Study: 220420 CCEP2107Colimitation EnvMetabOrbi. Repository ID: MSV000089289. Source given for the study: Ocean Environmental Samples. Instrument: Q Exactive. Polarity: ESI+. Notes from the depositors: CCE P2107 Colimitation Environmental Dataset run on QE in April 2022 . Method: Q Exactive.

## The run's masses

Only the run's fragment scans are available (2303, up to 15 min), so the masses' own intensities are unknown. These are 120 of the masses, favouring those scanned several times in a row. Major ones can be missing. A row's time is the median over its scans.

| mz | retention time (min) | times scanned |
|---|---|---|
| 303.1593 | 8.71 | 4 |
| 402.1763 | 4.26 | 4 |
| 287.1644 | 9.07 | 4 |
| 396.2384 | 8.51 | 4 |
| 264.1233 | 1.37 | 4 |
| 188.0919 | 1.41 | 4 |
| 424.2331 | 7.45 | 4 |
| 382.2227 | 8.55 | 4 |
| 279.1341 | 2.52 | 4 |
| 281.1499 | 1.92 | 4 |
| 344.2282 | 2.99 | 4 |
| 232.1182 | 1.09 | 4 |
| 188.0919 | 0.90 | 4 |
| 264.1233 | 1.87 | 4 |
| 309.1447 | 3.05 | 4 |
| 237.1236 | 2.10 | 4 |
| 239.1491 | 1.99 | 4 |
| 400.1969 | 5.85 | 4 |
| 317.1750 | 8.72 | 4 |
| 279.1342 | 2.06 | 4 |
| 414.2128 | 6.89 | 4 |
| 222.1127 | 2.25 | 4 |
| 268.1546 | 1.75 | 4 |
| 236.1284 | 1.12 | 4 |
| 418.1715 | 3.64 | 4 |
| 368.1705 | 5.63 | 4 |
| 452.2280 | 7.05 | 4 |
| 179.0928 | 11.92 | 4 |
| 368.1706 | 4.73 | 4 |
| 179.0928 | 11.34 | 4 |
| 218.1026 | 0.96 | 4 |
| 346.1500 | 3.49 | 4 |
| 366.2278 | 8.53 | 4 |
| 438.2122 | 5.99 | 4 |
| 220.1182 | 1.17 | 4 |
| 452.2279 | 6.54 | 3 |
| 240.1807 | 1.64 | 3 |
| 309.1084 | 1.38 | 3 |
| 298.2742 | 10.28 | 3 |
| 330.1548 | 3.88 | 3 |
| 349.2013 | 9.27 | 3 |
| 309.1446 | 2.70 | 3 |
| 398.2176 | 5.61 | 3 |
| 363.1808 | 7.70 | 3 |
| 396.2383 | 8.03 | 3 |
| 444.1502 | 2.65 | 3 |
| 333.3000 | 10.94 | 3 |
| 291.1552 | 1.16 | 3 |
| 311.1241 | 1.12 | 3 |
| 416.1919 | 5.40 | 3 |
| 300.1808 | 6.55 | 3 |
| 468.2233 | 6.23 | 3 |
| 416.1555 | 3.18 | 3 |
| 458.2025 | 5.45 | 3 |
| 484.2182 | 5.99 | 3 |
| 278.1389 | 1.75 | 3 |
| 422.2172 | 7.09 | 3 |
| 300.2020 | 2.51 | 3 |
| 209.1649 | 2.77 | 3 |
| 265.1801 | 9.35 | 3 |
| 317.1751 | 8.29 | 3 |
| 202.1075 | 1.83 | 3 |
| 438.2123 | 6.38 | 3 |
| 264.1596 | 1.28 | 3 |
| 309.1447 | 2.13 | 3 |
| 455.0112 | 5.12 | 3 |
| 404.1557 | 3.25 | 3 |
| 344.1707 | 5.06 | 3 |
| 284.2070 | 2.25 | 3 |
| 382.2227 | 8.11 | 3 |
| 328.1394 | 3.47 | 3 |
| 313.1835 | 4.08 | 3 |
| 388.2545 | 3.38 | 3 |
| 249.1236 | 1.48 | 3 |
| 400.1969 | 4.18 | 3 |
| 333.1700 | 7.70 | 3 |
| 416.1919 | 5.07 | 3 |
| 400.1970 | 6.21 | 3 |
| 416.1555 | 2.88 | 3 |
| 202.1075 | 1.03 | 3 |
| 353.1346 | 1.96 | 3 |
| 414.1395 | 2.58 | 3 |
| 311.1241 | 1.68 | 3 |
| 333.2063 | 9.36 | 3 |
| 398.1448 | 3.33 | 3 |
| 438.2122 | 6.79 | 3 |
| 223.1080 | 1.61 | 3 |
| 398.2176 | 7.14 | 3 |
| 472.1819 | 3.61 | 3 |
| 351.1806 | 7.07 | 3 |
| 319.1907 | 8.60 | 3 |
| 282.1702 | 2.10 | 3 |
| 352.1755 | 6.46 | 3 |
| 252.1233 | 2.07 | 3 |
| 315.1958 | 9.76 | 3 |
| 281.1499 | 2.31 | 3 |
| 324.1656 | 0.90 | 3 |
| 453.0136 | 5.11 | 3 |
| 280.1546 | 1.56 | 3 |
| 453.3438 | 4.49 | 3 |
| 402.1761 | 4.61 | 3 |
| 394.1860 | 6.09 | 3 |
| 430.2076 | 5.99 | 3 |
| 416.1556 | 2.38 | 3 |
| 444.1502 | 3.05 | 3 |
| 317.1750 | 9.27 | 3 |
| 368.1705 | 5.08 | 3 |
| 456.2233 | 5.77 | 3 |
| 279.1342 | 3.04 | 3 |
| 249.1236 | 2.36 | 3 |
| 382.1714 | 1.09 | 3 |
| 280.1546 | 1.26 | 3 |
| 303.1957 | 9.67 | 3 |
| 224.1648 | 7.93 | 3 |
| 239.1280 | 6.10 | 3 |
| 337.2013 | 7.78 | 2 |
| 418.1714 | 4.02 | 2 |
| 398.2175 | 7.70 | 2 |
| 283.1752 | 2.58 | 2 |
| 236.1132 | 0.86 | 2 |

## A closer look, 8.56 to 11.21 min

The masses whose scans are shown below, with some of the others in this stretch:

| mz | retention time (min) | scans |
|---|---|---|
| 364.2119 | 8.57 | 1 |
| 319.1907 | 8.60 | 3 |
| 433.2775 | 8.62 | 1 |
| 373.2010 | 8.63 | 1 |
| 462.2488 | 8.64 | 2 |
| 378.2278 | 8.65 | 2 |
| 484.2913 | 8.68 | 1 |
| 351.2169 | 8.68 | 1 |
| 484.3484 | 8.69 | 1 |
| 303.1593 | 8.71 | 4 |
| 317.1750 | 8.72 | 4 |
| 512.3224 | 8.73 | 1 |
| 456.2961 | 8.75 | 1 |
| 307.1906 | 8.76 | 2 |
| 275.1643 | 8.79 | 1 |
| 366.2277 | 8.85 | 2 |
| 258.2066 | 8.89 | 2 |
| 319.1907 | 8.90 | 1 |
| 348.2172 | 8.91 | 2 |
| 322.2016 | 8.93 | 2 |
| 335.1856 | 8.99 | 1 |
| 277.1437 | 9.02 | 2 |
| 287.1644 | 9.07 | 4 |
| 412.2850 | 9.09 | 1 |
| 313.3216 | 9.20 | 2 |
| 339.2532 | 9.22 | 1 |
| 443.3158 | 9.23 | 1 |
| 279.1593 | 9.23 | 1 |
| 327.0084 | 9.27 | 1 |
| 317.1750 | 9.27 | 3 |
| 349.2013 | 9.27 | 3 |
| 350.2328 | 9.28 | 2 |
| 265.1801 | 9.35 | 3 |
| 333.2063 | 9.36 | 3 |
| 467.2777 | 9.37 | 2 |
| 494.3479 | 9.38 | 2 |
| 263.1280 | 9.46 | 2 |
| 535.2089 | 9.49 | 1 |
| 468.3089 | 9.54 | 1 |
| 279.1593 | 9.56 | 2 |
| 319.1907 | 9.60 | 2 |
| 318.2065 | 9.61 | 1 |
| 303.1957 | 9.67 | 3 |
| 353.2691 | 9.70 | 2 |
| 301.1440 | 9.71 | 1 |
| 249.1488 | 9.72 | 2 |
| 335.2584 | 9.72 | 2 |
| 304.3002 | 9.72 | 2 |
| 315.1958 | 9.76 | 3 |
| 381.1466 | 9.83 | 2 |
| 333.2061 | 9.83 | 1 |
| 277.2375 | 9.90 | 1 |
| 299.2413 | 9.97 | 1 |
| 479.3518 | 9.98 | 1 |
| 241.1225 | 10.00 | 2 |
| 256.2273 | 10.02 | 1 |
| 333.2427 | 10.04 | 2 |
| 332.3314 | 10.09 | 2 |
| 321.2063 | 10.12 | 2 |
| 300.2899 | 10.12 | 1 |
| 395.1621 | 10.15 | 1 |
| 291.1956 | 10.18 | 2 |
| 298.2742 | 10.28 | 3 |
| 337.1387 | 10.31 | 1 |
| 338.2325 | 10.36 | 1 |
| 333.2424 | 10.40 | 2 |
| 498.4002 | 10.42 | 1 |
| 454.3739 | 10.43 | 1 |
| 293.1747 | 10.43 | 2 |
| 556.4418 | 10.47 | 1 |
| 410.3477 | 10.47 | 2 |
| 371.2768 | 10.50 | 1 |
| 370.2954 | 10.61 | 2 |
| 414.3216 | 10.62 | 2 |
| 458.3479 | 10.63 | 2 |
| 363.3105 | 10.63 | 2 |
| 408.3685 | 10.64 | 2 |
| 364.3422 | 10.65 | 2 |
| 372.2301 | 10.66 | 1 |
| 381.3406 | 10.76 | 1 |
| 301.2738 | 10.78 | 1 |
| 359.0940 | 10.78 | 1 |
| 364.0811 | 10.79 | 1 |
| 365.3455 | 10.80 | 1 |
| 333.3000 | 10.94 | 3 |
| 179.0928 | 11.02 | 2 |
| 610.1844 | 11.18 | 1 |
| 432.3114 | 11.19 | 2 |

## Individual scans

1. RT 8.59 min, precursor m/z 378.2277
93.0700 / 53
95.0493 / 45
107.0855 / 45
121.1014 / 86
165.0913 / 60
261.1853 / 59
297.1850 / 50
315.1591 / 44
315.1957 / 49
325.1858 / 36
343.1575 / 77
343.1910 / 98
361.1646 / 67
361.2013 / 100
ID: Likely formula C21H28O5 ([M+NH4]+, ion C21H32NO5+).
Peak assignments:
  93.0700: C7H9+
  95.0493: C6H7O+
  107.0855: C8H11+
  165.0913: C10H13O2+
  261.1853: C17H25O2+
  297.1850: C20H25O2+
  315.1591: C19H23O4+
  315.1957: C20H27O3+ (CH5NO2 lost)
  343.1910: C21H27O4+ (H2O + NH3 lost)
  361.2013: C21H29O5+ (NH3 lost)

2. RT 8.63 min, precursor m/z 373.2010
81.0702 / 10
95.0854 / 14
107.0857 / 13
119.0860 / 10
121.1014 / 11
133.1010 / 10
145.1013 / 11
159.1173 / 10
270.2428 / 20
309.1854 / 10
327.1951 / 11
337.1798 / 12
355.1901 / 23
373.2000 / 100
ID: The ion is C22H29O5+.
Peak assignments:
  81.0702: C6H9+
  95.0854: C7H11+
  107.0857: C8H11+
  119.0860: C9H11+
  159.1173: C12H15+
  309.1854: C21H25O2+ (CH2O2 + H2O lost)
  327.1951: C21H27O3+ (CH2O2 lost)
  337.1798: C22H25O3+ (2 H2O lost)
  355.1901: C22H27O4+ (H2O lost)
  373.2000: C22H29O5+ precursor

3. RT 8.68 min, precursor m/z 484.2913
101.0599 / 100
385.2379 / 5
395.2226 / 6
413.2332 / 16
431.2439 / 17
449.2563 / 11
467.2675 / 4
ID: Likely formula C25H38O8 ([M+NH4]+, ion C25H42NO8+).
Peak assignments:
  101.0599: C5H9O2+
  385.2379: C24H33O4+
  395.2226: C25H31O4+
  413.2332: C25H33O5+
  431.2439: C25H35O6+ (2 H2O + NH3 lost)

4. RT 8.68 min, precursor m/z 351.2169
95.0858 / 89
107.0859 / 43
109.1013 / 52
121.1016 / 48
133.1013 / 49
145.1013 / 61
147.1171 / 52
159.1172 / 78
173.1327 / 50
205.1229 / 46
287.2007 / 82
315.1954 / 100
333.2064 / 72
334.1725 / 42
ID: The ion is C20H31O5+.
Peak assignments:
  95.0858: C7H11+
  107.0859: C8H11+
  109.1013: C8H13+
  147.1171: C11H15+
  159.1172: C12H15+
  173.1327: C13H17+
  205.1229: C13H17O2+
  287.2007: C19H27O2+ (CH2O2 + H2O lost)
  315.1954: C20H27O3+ (2 H2O lost)
  333.2064: C20H29O4+ (H2O lost)

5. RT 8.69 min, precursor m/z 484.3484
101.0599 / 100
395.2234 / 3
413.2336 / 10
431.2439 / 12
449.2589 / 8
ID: Likely formula C23H46O9 ([M+NH4]+, ion C23H50NO9+).
Peak assignments:
  101.0599: C5H9O2+

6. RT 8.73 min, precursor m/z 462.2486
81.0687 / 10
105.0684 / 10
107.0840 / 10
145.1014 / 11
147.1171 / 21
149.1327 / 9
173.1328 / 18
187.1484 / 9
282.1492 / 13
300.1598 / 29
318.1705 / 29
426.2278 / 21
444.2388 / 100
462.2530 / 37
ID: Likely formula C25H35NO7 ([M+H]+, ion C25H36NO7+).
Peak assignments:
  147.1171: C11H15+
  149.1327: C11H17+
  173.1328: C13H17+
  187.1484: C14H19+
  282.1492: C18H20NO2+
  300.1598: C18H22NO3+
  318.1705: C18H24NO4+
  426.2278: C25H32NO5+ (2 H2O lost)
  444.2388: C25H34NO6+ (H2O lost)
  462.2530: C25H36NO7+ precursor

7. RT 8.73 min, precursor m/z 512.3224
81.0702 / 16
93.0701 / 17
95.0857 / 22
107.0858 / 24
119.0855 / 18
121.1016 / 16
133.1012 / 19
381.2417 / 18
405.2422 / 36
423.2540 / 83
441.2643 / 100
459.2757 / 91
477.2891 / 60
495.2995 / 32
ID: Likely formula C27H42O8 ([M+NH4]+, ion C27H46NO8+).
Peak assignments:
  81.0702: C6H9+
  93.0701: C7H9+
  95.0857: C7H11+
  107.0858: C8H11+
  119.0855: C9H11+
  381.2417: C25H33O3+
  423.2540: C27H35O4+
  441.2643: C27H37O5+
  459.2757: C27H39O6+ (2 H2O + NH3 lost)

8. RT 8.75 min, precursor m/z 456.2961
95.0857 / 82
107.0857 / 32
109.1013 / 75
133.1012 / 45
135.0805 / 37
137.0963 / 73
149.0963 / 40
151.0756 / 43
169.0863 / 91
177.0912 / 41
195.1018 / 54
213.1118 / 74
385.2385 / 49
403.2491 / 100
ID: Likely formula C24H38O7 ([M+NH4]+, ion C24H42NO7+).
Peak assignments:
  95.0857: C7H11+
  107.0857: C8H11+
  109.1013: C8H13+
  135.0805: C9H11O+
  137.0963: C9H13O+
  149.0963: C10H13O+
  151.0756: C9H11O2+
  169.0863: C9H13O3+
  177.0912: C11H13O2+
  195.1018: C11H15O3+
  213.1118: C11H17O4+
  385.2385: C24H33O4+
  403.2491: C24H35O5+ (2 H2O + NH3 lost)

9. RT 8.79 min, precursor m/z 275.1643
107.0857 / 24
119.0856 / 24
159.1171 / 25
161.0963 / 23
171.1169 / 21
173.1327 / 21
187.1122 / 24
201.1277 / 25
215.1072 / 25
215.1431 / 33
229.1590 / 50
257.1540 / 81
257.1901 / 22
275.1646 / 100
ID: The ion is C17H23O3+.
Peak assignments:
  107.0857: C8H11+
  119.0856: C9H11+
  159.1171: C12H15+
  161.0963: C11H13O+
  171.1169: C13H15+
  173.1327: C13H17+
  187.1122: C13H15O+ (C4H8O2 lost)
  201.1277: C14H17O+ (C3H6O2 lost)
  215.1072: C14H15O2+ (C3H8O lost)
  215.1431: C15H19O+ (C2H4O2 lost)
  229.1590: C16H21O+ (CH2O2 lost)
  257.1540: C17H21O2+ (H2O lost)
  275.1646: C17H23O3+ precursor

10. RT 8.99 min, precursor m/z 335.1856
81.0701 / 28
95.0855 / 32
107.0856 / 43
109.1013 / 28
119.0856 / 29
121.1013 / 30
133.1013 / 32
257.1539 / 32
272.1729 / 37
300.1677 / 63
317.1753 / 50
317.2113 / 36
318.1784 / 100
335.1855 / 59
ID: The ion is C19H27O5+.
Peak assignments:
  81.0701: C6H9+
  95.0855: C7H11+
  107.0856: C8H11+
  109.1013: C8H13+
  119.0856: C9H11+
  257.1539: C17H21O2+ (C2H6O3 lost)
  317.1753: C19H25O4+ (H2O lost)
  335.1855: C19H27O5+ precursor

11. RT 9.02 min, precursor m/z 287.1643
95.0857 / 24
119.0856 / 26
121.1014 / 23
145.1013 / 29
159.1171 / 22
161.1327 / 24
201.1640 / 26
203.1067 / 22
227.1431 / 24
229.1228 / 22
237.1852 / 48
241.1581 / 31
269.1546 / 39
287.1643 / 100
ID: The ion is C18H23O3+. A better scan would help confirm this.
Peak assignments:
  95.0857: C7H11+
  119.0856: C9H11+
  159.1171: C12H15+
  161.1327: C12H17+
  201.1640: C15H21+ (C3H2O3 lost)
  203.1067: C13H15O2+ (C5H8O lost)
  227.1431: C16H19O+ (C2H4O2 lost)
  229.1228: C15H17O2+ (C3H6O lost)
  241.1581: C17H21O+ (CH2O2 lost)
  269.1546: C18H21O2+ (H2O lost)
  287.1643: C18H23O3+ precursor

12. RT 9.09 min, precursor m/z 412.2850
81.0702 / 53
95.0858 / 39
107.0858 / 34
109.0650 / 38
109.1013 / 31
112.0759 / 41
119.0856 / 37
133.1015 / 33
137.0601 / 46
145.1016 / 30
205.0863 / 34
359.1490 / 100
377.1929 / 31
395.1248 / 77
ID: The ion is C26H38NO3+. A better scan would help confirm this.
Peak assignments:
  81.0702: C6H9+
  95.0858: C7H11+
  107.0858: C8H11+
  109.0650: C7H9O+
  109.1013: C8H13+
  112.0759: C6H10NO+
  119.0856: C9H11+
  137.0601: C8H9O2+
  205.0863: C12H13O3+

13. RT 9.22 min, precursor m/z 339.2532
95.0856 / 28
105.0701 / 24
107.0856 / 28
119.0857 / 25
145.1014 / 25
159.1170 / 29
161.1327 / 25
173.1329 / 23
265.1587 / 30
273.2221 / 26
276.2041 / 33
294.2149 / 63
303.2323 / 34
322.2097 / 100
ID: The ion is C20H35O4+.
Peak assignments:
  95.0856: C7H11+
  105.0701: C8H9+
  107.0856: C8H11+
  119.0857: C9H11+
  159.1170: C12H15+
  161.1327: C12H17+
  173.1329: C13H17+
  273.2221: C19H29O+
  303.2323: C20H31O2+ (2 H2O lost)

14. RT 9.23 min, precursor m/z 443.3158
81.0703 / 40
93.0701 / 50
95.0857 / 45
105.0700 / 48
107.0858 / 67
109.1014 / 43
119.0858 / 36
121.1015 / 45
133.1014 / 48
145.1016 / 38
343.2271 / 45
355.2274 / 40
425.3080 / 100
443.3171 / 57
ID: The ion is C28H43O4+.
Peak assignments:
  81.0703: C6H9+
  93.0701: C7H9+
  95.0857: C7H11+
  105.0700: C8H9+
  107.0858: C8H11+
  109.1014: C8H13+
  119.0858: C9H11+
  343.2271: C22H31O3+
  355.2274: C23H31O3+ (C5H12O lost)
  443.3171: C28H43O4+ precursor

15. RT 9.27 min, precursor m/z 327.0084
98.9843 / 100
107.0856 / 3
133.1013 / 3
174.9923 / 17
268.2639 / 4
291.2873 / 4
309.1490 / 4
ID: Tentative composition C9H19Cl3O4P+.
Possible structures for C9H18Cl3O4P [M+H]+ (probability):
  Tris(2-chloropropyl) phosphate, CC(Cl)COP(=O)(OCC(C)Cl)OCC(C)Cl (0.36)
  Tris(1-chloro-2-propyl)phosphate, CC(CCl)OP(=O)(OC(C)CCl)OC(C)CCl (0.17)
  bis(1-chloropropan-2-yl) 2-chloropropyl phosphate, CC(Cl)COP(=O)(OC(C)CCl)OC(C)CCl (0.06)
  1-chloropropan-2-yl bis(2-chloropropyl) phosphate, CC(Cl)COP(=O)(OCC(C)Cl)OC(C)CCl (0.04)
  Tris(3-chloropropyl) phosphate, O=P(OCCCCl)(OCCCCl)OCCCCl (0.04)
  something else (0.33)

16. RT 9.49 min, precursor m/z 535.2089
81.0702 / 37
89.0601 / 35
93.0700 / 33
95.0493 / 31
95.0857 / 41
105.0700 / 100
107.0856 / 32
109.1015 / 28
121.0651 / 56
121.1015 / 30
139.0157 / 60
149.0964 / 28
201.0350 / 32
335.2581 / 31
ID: Formula candidates: C27H36O9P+ 0.71. Under C27H36O9P+: assigned product ions: 149.0964 C10H13O+, 139.0157 C3H8O4P+, 121.0651 C8H9O+, 109.1015 C8H13+, 107.0856 C8H11+, 105.0700 C8H9+, 95.0857 C7H11+, 95.0493 C6H7O+, 93.0700 C7H9+, 89.0601 C4H9O2+, 81.0702 C6H9+.

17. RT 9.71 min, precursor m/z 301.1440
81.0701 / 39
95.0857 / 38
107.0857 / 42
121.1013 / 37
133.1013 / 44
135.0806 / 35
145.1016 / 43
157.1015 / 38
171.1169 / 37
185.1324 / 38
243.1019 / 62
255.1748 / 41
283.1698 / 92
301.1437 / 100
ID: The ion is C18H21O4+.
Peak assignments:
  81.0701: C6H9+
  95.0857: C7H11+
  107.0857: C8H11+
  135.0806: C9H11O+
  157.1015: C12H13+
  171.1169: C13H15+
  185.1324: C14H17+
  243.1019: C15H15O3+ (C3H6O lost)
  301.1437: C18H21O4+ precursor

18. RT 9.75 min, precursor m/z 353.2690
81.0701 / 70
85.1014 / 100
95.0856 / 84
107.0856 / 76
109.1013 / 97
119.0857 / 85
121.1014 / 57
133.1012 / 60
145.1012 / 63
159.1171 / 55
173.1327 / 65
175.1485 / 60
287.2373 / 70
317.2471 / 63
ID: Likely formula C21H36O4 ([M+H]+, ion C21H37O4+).
Peak assignments:
  81.0701: C6H9+
  85.1014: C6H13+
  95.0856: C7H11+
  107.0856: C8H11+
  109.1013: C8H13+
  119.0857: C9H11+
  159.1171: C12H15+
  173.1327: C13H17+
  175.1485: C13H19+
  287.2373: C20H31O+
  317.2471: C21H33O2+ (2 H2O lost)

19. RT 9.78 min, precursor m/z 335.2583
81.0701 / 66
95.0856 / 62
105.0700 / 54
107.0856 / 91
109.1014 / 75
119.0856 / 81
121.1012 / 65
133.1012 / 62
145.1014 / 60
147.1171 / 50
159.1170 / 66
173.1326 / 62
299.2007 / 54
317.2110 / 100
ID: Appears at about the same time as scan 18, and together they fit one molecule, C21H36O4, as [M+H]+ there and [M+H-H2O]+ here. That would make the ion C21H35O3+.
Peak assignments:
  81.0701: C6H9+
  95.0856: C7H11+
  105.0700: C8H9+
  107.0856: C8H11+
  109.1014: C8H13+
  119.0856: C9H11+
  147.1171: C11H15+
  159.1170: C12H15+
  173.1326: C13H17+

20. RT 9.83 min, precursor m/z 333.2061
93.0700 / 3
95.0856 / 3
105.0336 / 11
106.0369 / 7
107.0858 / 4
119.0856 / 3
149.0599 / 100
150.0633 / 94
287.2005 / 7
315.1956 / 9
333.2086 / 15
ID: Likely formula C20H28O4 ([M+H]+, ion C20H29O4+).
Peak assignments:
  105.0336: C7H5O+
  149.0599: C9H9O2+
  287.2005: C19H27O2+ (CH2O2 lost)
  315.1956: C20H27O3+ (H2O lost)
  333.2086: C20H29O4+ precursor

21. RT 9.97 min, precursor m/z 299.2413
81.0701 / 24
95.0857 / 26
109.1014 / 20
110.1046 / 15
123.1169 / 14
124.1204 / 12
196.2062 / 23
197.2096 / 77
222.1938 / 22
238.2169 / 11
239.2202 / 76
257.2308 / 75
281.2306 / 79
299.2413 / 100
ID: The ion is C17H32NO3+. The selected precursor is its M+1 isotope peak.

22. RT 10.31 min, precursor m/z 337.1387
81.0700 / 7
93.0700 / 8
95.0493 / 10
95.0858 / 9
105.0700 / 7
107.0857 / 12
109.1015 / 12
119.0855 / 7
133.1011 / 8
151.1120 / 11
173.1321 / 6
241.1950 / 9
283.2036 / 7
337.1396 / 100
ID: By mass alone: 173.1321 C13H17+, 151.1120 C10H15O+, 119.0855 C9H11+, 109.1015 C8H13+, 107.0857 C8H11+, 105.0700 C8H9+, 95.0858 C7H11+, 95.0493 C6H7O+, 93.0700 C7H9+, 81.0700 C6H9+.

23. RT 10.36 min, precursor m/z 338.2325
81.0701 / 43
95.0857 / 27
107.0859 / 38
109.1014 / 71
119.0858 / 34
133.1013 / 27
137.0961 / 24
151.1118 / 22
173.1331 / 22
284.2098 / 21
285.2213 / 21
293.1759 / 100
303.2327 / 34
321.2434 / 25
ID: Likely formula C19H28O4 ([M+NH4]+, ion C19H32NO4+).
Peak assignments:
  81.0701: C6H9+
  95.0857: C7H11+
  107.0859: C8H11+
  109.1014: C8H13+
  119.0858: C9H11+
  137.0961: C9H13O+
  151.1118: C10H15O+
  173.1331: C13H17+
  293.1759: C17H25O4+ (C2H7N lost)

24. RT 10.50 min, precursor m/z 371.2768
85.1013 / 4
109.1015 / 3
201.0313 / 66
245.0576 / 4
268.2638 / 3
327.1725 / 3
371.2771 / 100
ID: Tentative composition C19H40NaO5+. This ion alone may not settle the call.

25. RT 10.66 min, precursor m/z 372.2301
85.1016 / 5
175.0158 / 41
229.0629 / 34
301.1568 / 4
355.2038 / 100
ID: Tentative composition C19H35NO4P+. This ion alone may not settle the call.
Peak assignments:
  85.1016: C6H13+
  175.0158: C6H8O4P+
  229.0629: C10H14O4P+
  355.2038: C19H32O4P+ (NH3 lost)

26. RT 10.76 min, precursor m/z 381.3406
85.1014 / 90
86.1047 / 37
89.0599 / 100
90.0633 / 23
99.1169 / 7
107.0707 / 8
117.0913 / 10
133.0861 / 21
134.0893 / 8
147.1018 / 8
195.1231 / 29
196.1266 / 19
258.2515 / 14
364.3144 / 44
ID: Mass differences fit NH3 to 364.3144. By mass alone: 147.1018 C7H15O3+, 117.0913 C6H13O2+, 107.0707 C4H11O3+, 99.1169 C7H15+, 89.0599 C4H9O2+, 85.1014 C6H13+.

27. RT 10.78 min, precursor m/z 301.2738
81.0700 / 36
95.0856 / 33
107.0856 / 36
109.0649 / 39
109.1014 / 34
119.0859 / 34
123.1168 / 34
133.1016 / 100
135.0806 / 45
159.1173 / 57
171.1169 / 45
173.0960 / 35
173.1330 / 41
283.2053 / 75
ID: Tentative composition C18H37O3+.

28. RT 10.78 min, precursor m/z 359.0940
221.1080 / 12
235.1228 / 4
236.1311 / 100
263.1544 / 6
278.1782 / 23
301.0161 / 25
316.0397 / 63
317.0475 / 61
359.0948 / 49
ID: Formula candidates: C11H23N2O7S2+ 0.16; C22H16ClN2O+ 0.10. Mass differences fit C3H6 to 317.0475.

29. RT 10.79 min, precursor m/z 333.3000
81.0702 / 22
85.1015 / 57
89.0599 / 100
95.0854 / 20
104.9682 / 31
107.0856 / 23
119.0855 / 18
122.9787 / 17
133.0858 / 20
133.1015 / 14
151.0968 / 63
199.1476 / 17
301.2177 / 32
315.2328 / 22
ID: Tentative composition C19H41O4+.
Peak assignments:
  81.0702: C6H9+
  85.1015: C6H13+
  95.0854: C7H11+
  107.0856: C8H11+
  119.0855: C9H11+
  151.0968: C6H15O4+

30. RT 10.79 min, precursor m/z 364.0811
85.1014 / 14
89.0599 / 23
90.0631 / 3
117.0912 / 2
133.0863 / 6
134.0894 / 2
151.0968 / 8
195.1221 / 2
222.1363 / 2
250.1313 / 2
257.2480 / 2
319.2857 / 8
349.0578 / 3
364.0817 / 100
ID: By mass alone: 151.0968 C6H15O4+, 117.0912 C6H13O2+, 89.0599 C4H9O2+, 85.1014 C6H13+.

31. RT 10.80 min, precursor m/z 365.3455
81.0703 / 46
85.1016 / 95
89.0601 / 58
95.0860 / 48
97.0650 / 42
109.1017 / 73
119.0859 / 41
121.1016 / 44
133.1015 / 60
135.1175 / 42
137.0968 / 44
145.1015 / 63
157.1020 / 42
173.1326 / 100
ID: Tentative composition C20H46NO4+. The selected precursor is its M+1 isotope peak.

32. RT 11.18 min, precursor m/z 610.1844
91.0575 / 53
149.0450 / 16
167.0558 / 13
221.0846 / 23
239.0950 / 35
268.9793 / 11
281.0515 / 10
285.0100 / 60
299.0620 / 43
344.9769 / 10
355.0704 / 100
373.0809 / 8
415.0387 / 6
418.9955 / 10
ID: Reads as siloxane background ion.

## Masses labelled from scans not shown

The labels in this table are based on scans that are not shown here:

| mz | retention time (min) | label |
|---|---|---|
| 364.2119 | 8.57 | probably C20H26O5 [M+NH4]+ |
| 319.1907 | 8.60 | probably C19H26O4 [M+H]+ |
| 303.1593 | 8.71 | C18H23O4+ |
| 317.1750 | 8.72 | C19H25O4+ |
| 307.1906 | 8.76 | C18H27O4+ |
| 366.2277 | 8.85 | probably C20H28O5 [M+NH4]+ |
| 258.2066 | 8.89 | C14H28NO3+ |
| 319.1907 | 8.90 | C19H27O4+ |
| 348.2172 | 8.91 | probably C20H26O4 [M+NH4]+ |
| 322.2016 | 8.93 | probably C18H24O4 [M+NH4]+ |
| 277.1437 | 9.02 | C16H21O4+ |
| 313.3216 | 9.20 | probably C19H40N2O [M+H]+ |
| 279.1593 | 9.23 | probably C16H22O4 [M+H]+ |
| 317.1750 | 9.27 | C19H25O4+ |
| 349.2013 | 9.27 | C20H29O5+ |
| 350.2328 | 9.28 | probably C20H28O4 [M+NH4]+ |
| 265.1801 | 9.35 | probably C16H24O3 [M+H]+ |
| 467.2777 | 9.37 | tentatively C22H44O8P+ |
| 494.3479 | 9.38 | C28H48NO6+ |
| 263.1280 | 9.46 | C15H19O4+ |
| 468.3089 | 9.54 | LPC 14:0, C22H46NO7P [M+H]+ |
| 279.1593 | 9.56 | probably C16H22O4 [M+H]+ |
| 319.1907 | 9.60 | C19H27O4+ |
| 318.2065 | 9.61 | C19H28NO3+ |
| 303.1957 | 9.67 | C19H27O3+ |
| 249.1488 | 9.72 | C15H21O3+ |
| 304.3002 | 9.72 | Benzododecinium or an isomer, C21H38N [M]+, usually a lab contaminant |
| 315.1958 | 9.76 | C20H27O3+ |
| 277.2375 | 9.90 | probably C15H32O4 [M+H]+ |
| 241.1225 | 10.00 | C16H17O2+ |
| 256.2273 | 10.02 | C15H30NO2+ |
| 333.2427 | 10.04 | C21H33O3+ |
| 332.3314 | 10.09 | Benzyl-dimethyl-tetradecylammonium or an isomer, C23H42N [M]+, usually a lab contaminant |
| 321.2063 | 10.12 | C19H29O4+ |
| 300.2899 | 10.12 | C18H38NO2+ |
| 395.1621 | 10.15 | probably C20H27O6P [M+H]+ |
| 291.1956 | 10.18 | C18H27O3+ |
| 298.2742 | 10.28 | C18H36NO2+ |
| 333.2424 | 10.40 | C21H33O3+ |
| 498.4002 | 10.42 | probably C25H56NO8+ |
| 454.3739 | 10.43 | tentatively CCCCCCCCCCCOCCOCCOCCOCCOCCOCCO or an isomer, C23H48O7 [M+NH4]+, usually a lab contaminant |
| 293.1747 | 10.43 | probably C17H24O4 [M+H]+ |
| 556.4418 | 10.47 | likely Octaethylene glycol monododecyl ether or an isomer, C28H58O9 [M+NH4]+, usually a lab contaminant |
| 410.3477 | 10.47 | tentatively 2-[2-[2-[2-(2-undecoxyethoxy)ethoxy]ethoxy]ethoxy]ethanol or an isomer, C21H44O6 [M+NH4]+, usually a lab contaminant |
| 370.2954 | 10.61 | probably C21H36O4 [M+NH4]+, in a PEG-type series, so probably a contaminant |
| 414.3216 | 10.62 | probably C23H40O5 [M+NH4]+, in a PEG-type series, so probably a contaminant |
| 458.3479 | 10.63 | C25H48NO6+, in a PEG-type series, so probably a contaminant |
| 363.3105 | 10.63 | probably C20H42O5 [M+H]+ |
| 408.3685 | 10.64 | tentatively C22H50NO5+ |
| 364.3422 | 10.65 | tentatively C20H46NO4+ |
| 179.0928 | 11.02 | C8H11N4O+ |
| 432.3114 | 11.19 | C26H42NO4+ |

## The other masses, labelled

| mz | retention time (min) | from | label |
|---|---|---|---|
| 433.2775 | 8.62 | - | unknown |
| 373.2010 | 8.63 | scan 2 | C22H29O5+ |
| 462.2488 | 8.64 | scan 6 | probably C25H35NO7 [M+H]+ |
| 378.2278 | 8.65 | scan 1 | probably C21H28O5 [M+NH4]+ |
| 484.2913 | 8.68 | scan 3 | probably C25H38O8 [M+NH4]+ |
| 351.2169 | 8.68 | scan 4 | C20H31O5+ |
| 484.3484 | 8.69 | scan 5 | probably C23H46O9 [M+NH4]+ |
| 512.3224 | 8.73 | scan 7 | probably C27H42O8 [M+NH4]+ |
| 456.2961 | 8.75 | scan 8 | probably C24H38O7 [M+NH4]+ |
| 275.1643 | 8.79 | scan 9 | C17H23O3+ |
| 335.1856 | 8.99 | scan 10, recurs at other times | C19H27O5+ (perhaps background, or a peak's tail) |
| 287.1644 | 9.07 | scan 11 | probably C18H23O3+ |
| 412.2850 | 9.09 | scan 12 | probably C26H38NO3+ |
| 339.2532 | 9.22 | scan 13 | C20H35O4+ |
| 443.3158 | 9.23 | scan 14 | C28H43O4+ |
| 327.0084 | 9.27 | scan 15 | tentatively C9H19Cl3O4P+ |
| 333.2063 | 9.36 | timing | probably [M+H]+ of the molecule that gives 350.2328 (C20H28O4) |
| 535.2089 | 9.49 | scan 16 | unknown |
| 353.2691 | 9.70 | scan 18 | probably C21H36O4 [M+H]+ |
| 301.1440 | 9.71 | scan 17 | C18H21O4+ |
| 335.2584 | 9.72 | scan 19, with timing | probably [M+H-H2O]+ of the molecule that gives 353.2691 (C21H36O4) |
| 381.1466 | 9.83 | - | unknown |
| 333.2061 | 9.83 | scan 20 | probably C20H28O4 [M+H]+ |
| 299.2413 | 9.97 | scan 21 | perhaps an isotope peak of C17H32NO3+ |
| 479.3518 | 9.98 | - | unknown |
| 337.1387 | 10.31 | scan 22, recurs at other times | unknown (perhaps background, or a peak's tail) |
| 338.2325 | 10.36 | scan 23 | probably C19H28O4 [M+NH4]+ |
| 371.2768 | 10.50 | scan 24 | tentatively C19H40NaO5+ |
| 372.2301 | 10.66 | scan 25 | tentatively C19H35NO4P+ |
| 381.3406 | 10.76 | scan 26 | unknown |
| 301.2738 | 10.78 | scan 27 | tentatively C18H37O3+ |
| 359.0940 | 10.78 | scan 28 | unknown |
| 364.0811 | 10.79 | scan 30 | unknown |
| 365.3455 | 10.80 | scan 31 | perhaps an isotope peak of C20H46NO4+ |
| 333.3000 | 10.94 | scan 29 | tentatively C19H41O4+ |
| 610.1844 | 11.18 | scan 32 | probably a siloxane background ion |

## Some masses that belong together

- At 9.28 min, 2 masses probably come from one molecule, C20H28O4: 350.2328 [M+NH4]+ and 333.2063 [M+H]+.
- At 9.70 min, 2 masses probably come from one molecule, C21H36O4: 353.2691 [M+H]+ and 335.2584 [M+H-H2O]+.